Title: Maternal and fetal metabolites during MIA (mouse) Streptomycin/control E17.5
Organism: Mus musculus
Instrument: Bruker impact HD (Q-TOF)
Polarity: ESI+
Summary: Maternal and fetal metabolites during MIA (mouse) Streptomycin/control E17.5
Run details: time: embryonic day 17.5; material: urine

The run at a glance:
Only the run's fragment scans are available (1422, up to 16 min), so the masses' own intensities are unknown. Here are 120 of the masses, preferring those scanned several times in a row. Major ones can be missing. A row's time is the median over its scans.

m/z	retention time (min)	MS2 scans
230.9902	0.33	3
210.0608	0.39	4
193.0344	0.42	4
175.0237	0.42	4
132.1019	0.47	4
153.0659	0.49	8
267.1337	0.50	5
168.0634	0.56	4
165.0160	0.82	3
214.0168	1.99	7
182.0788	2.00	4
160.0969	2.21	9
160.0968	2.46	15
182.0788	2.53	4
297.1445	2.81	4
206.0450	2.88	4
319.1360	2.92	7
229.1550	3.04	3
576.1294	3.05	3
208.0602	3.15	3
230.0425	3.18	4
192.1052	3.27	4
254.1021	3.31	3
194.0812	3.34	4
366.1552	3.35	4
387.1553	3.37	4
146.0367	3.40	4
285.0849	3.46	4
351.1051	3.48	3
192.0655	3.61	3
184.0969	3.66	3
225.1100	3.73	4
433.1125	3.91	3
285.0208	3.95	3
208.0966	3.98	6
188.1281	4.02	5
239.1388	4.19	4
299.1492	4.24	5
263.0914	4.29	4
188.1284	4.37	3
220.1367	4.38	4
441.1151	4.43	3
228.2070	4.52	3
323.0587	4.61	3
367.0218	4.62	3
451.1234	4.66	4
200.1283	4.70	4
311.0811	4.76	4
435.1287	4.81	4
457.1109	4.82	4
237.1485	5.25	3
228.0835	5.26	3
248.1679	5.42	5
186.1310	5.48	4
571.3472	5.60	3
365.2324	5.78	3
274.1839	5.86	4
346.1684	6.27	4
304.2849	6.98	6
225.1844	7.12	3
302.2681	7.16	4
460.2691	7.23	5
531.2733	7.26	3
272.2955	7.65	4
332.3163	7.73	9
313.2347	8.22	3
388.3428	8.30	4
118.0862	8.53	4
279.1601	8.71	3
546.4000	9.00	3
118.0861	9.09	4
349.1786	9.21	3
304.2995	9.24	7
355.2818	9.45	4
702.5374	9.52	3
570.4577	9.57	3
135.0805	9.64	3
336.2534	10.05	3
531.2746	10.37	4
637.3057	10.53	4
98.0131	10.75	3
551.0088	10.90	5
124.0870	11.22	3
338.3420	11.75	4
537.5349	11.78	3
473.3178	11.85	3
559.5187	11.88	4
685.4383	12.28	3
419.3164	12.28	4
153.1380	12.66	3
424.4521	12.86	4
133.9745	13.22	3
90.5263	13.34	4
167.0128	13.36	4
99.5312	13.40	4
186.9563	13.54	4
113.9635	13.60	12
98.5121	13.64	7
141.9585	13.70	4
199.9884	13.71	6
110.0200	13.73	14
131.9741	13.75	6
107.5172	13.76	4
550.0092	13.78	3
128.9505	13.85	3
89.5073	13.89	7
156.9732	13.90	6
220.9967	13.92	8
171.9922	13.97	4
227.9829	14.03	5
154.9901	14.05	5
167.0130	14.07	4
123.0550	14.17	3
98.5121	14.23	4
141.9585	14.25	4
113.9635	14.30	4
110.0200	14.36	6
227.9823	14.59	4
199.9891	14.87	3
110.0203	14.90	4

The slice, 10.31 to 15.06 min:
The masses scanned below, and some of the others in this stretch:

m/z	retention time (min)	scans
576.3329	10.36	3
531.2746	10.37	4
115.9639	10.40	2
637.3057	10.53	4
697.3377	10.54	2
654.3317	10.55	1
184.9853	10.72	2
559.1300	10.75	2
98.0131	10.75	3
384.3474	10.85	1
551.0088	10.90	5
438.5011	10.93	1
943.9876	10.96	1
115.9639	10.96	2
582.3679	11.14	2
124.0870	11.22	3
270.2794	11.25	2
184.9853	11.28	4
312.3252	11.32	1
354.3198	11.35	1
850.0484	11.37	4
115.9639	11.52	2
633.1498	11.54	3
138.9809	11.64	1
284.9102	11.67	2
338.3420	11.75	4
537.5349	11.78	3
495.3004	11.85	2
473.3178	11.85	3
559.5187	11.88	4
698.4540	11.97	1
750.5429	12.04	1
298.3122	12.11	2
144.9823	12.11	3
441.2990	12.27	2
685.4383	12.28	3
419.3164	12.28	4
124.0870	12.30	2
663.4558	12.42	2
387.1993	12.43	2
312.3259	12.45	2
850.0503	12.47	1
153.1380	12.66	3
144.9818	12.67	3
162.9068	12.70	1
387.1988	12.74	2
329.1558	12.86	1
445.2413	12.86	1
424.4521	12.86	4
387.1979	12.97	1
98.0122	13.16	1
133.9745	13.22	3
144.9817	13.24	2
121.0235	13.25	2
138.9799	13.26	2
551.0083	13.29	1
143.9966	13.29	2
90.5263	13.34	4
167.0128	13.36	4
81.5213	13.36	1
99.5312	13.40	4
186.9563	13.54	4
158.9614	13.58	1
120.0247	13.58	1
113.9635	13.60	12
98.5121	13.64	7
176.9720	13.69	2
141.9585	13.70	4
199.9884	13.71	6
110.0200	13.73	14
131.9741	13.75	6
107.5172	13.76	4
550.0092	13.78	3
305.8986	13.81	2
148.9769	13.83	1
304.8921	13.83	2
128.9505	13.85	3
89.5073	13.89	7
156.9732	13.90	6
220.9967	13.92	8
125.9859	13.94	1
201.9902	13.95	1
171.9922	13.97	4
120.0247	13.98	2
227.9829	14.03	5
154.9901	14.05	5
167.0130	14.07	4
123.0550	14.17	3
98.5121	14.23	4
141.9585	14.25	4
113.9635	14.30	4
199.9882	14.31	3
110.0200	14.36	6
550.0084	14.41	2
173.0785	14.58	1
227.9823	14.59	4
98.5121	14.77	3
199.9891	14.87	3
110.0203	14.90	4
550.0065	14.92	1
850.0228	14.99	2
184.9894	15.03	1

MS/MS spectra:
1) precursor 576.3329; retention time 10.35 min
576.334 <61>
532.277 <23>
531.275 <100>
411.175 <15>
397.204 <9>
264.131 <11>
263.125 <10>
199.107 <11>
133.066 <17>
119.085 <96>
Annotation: Neutral losses: C2H7N to 531.275.

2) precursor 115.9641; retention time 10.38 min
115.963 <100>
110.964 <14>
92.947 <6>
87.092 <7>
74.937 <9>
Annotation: Reads as inorganic or metal-containing ion. This scan alone may not settle the call. Confidence 0.56.

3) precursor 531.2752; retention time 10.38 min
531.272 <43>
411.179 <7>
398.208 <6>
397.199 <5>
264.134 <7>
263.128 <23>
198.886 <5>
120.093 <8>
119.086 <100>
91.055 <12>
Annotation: By mass alone: 119.086 C9H11+, 91.055 C7H7+.

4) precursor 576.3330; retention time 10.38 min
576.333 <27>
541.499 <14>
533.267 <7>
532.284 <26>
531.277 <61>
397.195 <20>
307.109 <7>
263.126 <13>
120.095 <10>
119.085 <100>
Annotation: Neutral losses: C2H7N to 531.277. By mass alone: 119.085 C9H11+.

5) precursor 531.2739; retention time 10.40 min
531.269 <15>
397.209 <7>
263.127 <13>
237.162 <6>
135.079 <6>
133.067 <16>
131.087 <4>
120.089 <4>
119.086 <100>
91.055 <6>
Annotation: By mass alone: 119.086 C9H11+, 91.055 C7H7+.

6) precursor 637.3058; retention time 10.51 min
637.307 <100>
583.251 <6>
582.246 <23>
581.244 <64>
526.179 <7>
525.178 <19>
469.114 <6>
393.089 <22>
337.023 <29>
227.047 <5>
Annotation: Best ion formula, uncertain: C33H51O8P2+. Confidence 0.58.
Possible structures for C33H50O8P2 [M+H]+ (probability): CC(C)(C)c1ccc(OP2(=O)OCC3(CO2)COP(=O)(Oc2ccc(C(C)(C)C)cc2C(C)(C)C)OC3)c(C(C)(C)C)c1: 29%; other: 71%
Assigned peaks: 227.047 C10H12O4P+; 393.089 C15H23O8P2+; 525.178 C25H35O8P2+; 581.244 C29H43O8P2+; 637.307 precursor

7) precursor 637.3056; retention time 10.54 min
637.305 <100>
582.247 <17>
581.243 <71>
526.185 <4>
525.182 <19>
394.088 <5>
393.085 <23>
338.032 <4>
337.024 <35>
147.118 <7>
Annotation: Best ion formula, uncertain: C33H51O8P2+. Confidence 0.58.
Assigned peaks: 147.118 C11H15+; 393.085 C15H23O8P2+; 525.182 C25H35O8P2+; 581.243 C29H43O8P2+; 637.305 precursor

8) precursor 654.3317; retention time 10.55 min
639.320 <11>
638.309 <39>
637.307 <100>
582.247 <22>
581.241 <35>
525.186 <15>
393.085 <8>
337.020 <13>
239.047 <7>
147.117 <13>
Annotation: Best ion formula, uncertain: C33H54NO8P2+. The call may need more than this one scan. Confidence 0.66.
Possible structures for C33H50O8P2 [M+NH4]+ (probability): CC(C)(C)c1ccc(OP2(=O)OCC3(CO2)COP(=O)(Oc2ccc(C(C)(C)C)cc2C(C)(C)C)OC3)c(C(C)(C)C)c1: 34%; other: 66%
Assigned peaks: 147.117 C11H15+; 393.085 C15H23O8P2+; 525.186 C25H35O8P2+; 581.241 C29H43O8P2+; 637.307 C33H51O8P2+

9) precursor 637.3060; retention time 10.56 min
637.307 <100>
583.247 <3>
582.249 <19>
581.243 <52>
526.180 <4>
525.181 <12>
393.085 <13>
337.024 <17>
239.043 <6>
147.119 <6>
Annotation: Best ion formula, uncertain: C33H51O8P2+. Confidence 0.58.
Possible structures for C33H50O8P2 [M+H]+ (probability): CC(C)(C)c1ccc(OP2(=O)OCC3(CO2)COP(=O)(Oc2ccc(C(C)(C)C)cc2C(C)(C)C)OC3)c(C(C)(C)C)c1: 30%; other: 70%
Assigned peaks: 239.043 C4H17O7P2+; 393.085 C15H23O8P2+; 525.181 C25H35O8P2+; 581.243 C29H43O8P2+; 637.307 precursor

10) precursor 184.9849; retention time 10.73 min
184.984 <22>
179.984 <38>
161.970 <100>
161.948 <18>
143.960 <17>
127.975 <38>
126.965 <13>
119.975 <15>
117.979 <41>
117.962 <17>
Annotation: Reads as inorganic or metal-containing ion. Confidence 0.80.

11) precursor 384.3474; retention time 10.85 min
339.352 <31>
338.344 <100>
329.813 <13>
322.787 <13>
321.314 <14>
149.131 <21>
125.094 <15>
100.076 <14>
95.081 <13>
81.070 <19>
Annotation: Composition C23H46NO3+; not identified further. Confidence 0.99.
Assigned peaks: 81.070 C6H9+; 100.076 C5H10NO+; 321.314 C22H41O+; 338.344 C22H44NO+

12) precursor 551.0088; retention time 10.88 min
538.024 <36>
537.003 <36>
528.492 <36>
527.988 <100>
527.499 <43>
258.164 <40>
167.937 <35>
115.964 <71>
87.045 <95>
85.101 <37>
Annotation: By mass alone: 87.045 C4H7O2+, 85.101 C6H13+.

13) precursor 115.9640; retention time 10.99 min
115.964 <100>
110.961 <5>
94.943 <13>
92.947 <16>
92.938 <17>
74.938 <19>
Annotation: Reads as inorganic or metal-containing ion. This scan alone may not settle the call. Confidence 0.75.

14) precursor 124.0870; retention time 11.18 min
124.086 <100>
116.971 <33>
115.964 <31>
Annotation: Best ion formula, uncertain: C6H10N3+. This scan alone may not settle the call.

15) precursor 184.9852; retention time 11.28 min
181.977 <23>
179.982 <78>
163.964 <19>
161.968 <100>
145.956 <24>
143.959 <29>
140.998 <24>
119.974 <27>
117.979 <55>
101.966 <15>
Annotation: Reads as inorganic or metal-containing ion. Confidence 0.80.

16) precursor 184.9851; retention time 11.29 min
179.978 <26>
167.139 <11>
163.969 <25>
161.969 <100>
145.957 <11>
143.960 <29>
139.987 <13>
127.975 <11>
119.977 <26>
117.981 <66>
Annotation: Reads as inorganic or metal-containing ion. Confidence 0.80.

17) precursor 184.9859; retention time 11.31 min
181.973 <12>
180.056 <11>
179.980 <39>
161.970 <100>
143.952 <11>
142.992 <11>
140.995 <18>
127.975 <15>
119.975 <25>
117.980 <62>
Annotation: Reads as inorganic or metal-containing ion. Confidence 0.80.

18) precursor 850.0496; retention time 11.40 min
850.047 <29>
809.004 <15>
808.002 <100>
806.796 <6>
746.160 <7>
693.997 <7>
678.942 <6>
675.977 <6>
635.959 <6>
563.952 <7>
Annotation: Neutral losses: C3H6 to 808.002.

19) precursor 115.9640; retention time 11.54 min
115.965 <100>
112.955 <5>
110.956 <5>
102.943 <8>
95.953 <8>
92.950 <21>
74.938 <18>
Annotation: Reads as inorganic or metal-containing ion. This scan alone may not settle the call. Confidence 0.61.

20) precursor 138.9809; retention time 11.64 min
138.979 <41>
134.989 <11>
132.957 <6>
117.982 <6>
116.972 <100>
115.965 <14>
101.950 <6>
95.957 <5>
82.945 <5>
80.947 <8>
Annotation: Reads as inorganic or metal-containing ion. Confidence 0.80.

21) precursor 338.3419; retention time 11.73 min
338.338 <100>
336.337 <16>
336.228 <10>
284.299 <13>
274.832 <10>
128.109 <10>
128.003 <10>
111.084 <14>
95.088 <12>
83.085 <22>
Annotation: By mass alone: 83.085 C6H11+.

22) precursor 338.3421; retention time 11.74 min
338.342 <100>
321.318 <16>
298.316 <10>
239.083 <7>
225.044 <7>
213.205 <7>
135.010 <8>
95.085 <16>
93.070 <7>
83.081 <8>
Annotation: Best ion formula, uncertain: C22H44NO+.

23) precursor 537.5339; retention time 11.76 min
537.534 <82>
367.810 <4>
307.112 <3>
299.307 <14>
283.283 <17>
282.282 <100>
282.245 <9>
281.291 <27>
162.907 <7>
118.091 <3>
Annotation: Tentatively N-[2-(hexadecanoylamino)ethyl]hexadecanamide, CCCCCCCCCCCCCCCC(=O)NCCNC(=O)CCCCCCCCCCCCCCC or a related isomer (C34H68N2O2, [M+H]+). This scan alone may not settle the call. Confidence 0.70.
Assigned peaks: 282.245 C17H32NO2+; 282.282 C18H36NO+; 299.307 C18H39N2O+; 537.534 precursor

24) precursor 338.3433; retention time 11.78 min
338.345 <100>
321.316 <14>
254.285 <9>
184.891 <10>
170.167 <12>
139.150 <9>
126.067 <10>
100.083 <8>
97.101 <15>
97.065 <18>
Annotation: Best ion formula, uncertain: C22H44NO+.

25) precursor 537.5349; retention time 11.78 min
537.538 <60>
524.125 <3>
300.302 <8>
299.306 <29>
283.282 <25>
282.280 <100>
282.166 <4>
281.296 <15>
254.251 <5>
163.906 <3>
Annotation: Tentatively N-[2-(hexadecanoylamino)ethyl]hexadecanamide, CCCCCCCCCCCCCCCC(=O)NCCNC(=O)CCCCCCCCCCCCCCC or a related isomer (C34H68N2O2, [M+H]+). This scan alone may not settle the call. Confidence 0.70.
Assigned peaks: 281.296 C18H37N2+; 282.280 C18H36NO+; 299.306 C18H39N2O+; 537.538 precursor

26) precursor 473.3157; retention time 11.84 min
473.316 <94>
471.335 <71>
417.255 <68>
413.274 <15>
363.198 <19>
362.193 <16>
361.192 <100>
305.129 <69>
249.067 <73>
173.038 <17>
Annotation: Likely formula C29H45O3P ([M+H]+, ion C29H46O3P+). Confidence 0.84. Class: Benzene and substituted derivatives. This scan alone may not settle the call.
Possible structures for C29H45O3P [M+H]+ (probability): CC(C)(C)c1ccc(OP(C)(=O)Oc2ccc(C(C)(C)C)cc2C(C)(C)C)c(C(C)(C)C)c1: 20%; bis(2,4-ditert-butylphenyl) methyl phosphite, COP(Oc1ccc(C(C)(C)C)cc1C(C)(C)C)Oc1ccc(C(C)(C)C)cc1C(C)(C)C: 11%; Cc1cc(C(C)(C)C)c(OP(O)Oc2ccc(C(C)(C)C)cc2C(C)(C)C)c(C(C)(C)C)c1: 9%; other: 60%
Assigned peaks: 249.067 C13H14O3P+; 305.129 C17H22O3P+; 361.192 C21H30O3P+; 417.255 C25H38O3P+; 473.316 precursor

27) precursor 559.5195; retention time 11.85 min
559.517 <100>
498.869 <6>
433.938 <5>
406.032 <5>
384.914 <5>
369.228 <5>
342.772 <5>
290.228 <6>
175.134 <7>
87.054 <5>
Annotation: Best ion formula, uncertain: C34H68N2NaO2+. Another ion of the same compound would help confirm this.

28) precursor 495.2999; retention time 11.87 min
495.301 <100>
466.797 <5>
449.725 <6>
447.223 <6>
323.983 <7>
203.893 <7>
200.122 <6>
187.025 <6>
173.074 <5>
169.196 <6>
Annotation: Comes out with scan 26, and the two masses fit one molecule, C29H45O3P, as [M+H]+ there and [M+Na]+ here. So this ion is probably C29H45NaO3P+.

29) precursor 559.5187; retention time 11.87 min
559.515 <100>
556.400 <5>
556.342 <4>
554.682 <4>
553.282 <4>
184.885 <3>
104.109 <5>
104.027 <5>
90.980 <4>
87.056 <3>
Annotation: Best ion formula, uncertain: C34H68N2NaO2+. Another ion of the same compound would help confirm this.

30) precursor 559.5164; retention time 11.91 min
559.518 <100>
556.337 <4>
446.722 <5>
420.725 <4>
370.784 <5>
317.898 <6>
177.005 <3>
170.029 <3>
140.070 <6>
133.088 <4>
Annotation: Best ion formula, uncertain: C34H68N2NaO2+. Another ion of the same compound would help confirm this.

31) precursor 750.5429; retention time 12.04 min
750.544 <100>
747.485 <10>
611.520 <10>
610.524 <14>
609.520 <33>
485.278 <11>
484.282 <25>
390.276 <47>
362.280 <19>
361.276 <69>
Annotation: Composition C43H77NO7P+; not identified further. Confidence 1.00. Class: Glycerophospholipids.
Assigned peaks: 361.276 C23H37O3+; 390.276 C20H41NO4P+; 484.282 C25H43NO6P+; 611.520 C37H72O4P+; 750.544 precursor

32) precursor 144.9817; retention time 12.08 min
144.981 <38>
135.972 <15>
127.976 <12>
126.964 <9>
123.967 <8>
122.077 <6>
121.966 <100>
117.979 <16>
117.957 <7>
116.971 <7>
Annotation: Reads as inorganic or metal-containing ion. Confidence 0.80.

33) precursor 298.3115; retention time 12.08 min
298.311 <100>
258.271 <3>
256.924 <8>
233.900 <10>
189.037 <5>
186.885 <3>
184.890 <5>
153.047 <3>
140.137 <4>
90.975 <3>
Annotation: Best ion formula, uncertain: C19H40NO+.

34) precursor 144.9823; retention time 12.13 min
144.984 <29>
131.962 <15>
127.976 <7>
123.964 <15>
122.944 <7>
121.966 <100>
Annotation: Reads as inorganic or metal-containing ion. Confidence 0.80.

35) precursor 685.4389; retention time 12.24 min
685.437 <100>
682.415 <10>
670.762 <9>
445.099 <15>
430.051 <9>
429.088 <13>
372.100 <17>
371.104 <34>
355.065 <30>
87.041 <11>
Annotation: Best ion formula, uncertain: C42H63NaO4P+. Another ion of the same compound would help confirm this.

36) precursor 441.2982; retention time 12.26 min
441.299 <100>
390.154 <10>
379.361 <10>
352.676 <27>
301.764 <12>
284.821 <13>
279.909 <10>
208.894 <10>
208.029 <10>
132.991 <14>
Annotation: Best ion formula, uncertain: C26H42NaO4+. Another ion of the same compound would help confirm this.

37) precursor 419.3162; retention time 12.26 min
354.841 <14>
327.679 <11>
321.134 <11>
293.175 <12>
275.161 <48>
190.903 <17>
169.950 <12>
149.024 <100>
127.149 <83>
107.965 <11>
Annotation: [M+H]+ of C26H42O4; probably Diisononyl phthalate, CC(C)CCCCCCOC(=O)c1ccccc1C(=O)OCCCCCCC(C)C or a near isomer. This scan alone may not settle the call. Confidence 0.70.
Possible structures for C26H42O4 [M+H]+ (probability): Diisononyl phthalate, CC(C)CCCCCCOC(=O)c1ccccc1C(=O)OCCCCCCC(C)C: 35%; Bis(3,5,5-trimethylhexyl) phthalate, CC(CCOC(=O)c1ccccc1C(=O)OCCC(C)CC(C)(C)C)CC(C)(C)C: 12%; bis(3,3-dimethylheptan-2-yl) benzene-1,2-dicarboxylate, CCCCC(C)(C)C(C)OC(=O)c1ccccc1C(=O)OC(C)C(C)(C)CCCC: 6%; bis(4,5,5-trimethylhexyl) benzene-1,2-dicarboxylate, CC(CCCOC(=O)c1ccccc1C(=O)OCCCC(C)C(C)(C)C)C(C)(C)C: 4%; bis(4,6-dimethylheptyl) benzene-1,2-dicarboxylate, CC(C)CC(C)CCCOC(=O)c1ccccc1C(=O)OCCCC(C)CC(C)C: 3%; other: 40%
Assigned peaks: 127.149 C9H19+; 149.024 C8H5O3+; 293.175 C17H25O4+

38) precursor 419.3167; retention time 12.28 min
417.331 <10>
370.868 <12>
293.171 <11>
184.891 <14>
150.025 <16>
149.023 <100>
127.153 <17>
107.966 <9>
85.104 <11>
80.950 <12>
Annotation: Composition C26H43O4+; not identified further. Some main peaks are unassigned, so the spectrum may be mixed.

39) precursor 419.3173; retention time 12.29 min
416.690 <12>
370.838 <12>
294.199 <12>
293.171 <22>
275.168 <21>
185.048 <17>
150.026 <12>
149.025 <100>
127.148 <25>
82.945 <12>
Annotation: Likely formula C26H42O4 ([M+H]+, ion C26H43O4+). Some main peaks are unassigned, so the spectrum may be mixed.

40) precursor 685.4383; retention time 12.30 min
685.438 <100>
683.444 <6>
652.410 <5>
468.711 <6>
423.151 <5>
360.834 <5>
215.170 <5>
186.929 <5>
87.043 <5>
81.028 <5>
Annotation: Best ion formula, uncertain: C42H63NaO4P+. Another ion of the same compound would help confirm this.

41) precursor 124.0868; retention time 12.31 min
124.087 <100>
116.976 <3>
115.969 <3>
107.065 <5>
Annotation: Likely formula C6H9N3 ([M+H]+, ion C6H10N3+).

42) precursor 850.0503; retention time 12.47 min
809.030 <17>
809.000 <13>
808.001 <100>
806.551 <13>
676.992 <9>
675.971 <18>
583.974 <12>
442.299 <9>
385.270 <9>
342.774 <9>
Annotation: Neutral losses: C3H6 to 808.001.

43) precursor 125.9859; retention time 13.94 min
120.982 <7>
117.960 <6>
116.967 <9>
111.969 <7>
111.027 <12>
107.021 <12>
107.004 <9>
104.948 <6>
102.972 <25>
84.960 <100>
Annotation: Reads as calcium adduct ion (CaC3H4NO2+). Confidence 0.65.

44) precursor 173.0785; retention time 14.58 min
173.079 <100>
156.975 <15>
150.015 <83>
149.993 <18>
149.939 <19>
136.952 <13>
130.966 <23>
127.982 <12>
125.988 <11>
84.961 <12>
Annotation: Best ion formula, uncertain: C6H14NaO4+. The call may need more than this one scan. Some main peaks are unassigned, so the spectrum may be mixed.

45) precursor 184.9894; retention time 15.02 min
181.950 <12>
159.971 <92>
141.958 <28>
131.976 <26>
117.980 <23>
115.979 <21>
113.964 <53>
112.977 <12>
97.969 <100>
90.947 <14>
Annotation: Reads as inorganic or metal-containing ion. Confidence 0.80.

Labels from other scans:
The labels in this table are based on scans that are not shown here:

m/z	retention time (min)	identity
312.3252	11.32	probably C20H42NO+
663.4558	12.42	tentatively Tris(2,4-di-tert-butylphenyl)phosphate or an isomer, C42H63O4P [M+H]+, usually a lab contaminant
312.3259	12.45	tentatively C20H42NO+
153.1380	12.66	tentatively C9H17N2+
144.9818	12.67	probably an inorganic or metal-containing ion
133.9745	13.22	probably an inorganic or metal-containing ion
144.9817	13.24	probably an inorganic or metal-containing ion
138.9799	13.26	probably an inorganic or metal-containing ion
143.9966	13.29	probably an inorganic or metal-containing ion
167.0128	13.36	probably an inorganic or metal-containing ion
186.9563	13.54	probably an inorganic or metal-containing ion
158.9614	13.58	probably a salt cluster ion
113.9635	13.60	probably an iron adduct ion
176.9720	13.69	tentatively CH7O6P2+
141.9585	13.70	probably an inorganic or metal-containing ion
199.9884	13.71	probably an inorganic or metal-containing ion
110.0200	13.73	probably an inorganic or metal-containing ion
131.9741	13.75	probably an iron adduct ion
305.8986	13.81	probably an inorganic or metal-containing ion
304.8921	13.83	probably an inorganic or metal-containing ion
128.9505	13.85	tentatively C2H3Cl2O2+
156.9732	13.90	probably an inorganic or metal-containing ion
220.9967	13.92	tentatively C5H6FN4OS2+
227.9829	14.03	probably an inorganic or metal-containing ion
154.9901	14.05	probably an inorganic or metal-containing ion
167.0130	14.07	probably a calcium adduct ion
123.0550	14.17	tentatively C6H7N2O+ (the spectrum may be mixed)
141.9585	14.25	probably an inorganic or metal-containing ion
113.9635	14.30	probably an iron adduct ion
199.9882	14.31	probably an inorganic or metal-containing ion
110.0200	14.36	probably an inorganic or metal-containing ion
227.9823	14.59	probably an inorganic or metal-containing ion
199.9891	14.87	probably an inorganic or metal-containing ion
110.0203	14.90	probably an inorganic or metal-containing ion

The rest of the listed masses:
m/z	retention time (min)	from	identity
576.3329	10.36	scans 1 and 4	not assigned
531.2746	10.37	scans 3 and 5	not assigned
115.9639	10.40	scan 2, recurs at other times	probably an inorganic or metal-containing ion (perhaps background, or a peak's tail)
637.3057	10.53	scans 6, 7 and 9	tentatively C33H51O8P2+
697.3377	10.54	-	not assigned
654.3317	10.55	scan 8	tentatively C33H54NO8P2+
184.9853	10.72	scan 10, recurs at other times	probably an inorganic or metal-containing ion (perhaps background, or a peak's tail)
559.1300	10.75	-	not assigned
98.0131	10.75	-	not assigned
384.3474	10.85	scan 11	C23H46NO3+
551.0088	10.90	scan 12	not assigned
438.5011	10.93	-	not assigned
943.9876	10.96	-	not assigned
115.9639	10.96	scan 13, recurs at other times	probably an inorganic or metal-containing ion (perhaps background, or a peak's tail)
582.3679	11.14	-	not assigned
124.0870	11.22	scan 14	tentatively C6H10N3+
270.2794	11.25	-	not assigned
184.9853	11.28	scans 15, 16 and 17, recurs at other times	probably an inorganic or metal-containing ion (perhaps background, or a peak's tail)
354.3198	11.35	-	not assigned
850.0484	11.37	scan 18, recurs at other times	not assigned (perhaps background, or a peak's tail)
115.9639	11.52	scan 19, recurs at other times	probably an inorganic or metal-containing ion (perhaps background, or a peak's tail)
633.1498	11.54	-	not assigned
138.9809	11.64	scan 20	probably an inorganic or metal-containing ion
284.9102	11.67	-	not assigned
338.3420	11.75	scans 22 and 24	tentatively C22H44NO+
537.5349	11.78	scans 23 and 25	tentatively N-[2-(hexadecanoylamino)ethyl]hexadecanamide or an isomer, C34H68N2O2 [M+H]+, usually a lab contaminant
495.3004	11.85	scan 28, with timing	probably [M+Na]+ of the molecule that gives 473.3178 (C29H45O3P)
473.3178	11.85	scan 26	probably C29H45O3P [M+H]+
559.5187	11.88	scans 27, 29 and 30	tentatively C34H68N2NaO2+
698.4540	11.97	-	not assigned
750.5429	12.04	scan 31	C43H77NO7P+
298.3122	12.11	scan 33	tentatively C19H40NO+
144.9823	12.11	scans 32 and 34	probably an inorganic or metal-containing ion
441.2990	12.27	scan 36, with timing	probably [M+Na]+ of the molecule that gives 419.3164 (likely Diisononyl phthalate or an isomer), usually a lab contaminant
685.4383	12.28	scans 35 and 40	tentatively C42H63NaO4P+
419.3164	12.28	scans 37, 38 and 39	likely Diisononyl phthalate or an isomer, C26H42O4 [M+H]+, usually a lab contaminant
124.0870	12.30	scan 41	probably C6H9N3 [M+H]+
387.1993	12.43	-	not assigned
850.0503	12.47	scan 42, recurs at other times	not assigned (perhaps background, or a peak's tail)
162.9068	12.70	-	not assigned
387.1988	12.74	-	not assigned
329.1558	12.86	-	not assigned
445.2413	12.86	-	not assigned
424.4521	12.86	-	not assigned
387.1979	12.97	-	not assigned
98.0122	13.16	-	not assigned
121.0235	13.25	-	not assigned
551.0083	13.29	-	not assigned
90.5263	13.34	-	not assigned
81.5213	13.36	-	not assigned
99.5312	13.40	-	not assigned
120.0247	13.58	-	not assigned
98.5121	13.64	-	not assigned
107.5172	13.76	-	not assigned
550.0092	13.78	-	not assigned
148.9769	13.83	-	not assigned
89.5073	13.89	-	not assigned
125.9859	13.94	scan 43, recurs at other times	probably a calcium adduct ion (perhaps background, or a peak's tail)
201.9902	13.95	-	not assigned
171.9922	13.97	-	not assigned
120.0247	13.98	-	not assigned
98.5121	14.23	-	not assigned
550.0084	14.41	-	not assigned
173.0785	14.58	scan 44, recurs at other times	tentatively C6H14NaO4+ (the spectrum may be mixed) (perhaps background, or a peak's tail)
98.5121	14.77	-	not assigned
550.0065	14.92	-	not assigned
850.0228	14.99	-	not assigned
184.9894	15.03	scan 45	probably an inorganic or metal-containing ion

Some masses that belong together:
- At 11.85 min, 2 masses probably come from one molecule, C29H45O3P: 473.3178 [M+H]+ and 495.3004 [M+Na]+.
- At 12.28 min, 2 masses probably come from one molecule, likely Diisononyl phthalate or an isomer (C26H42O4), usually a lab contaminant: 419.3164 [M+H]+ and 441.2990 [M+Na]+.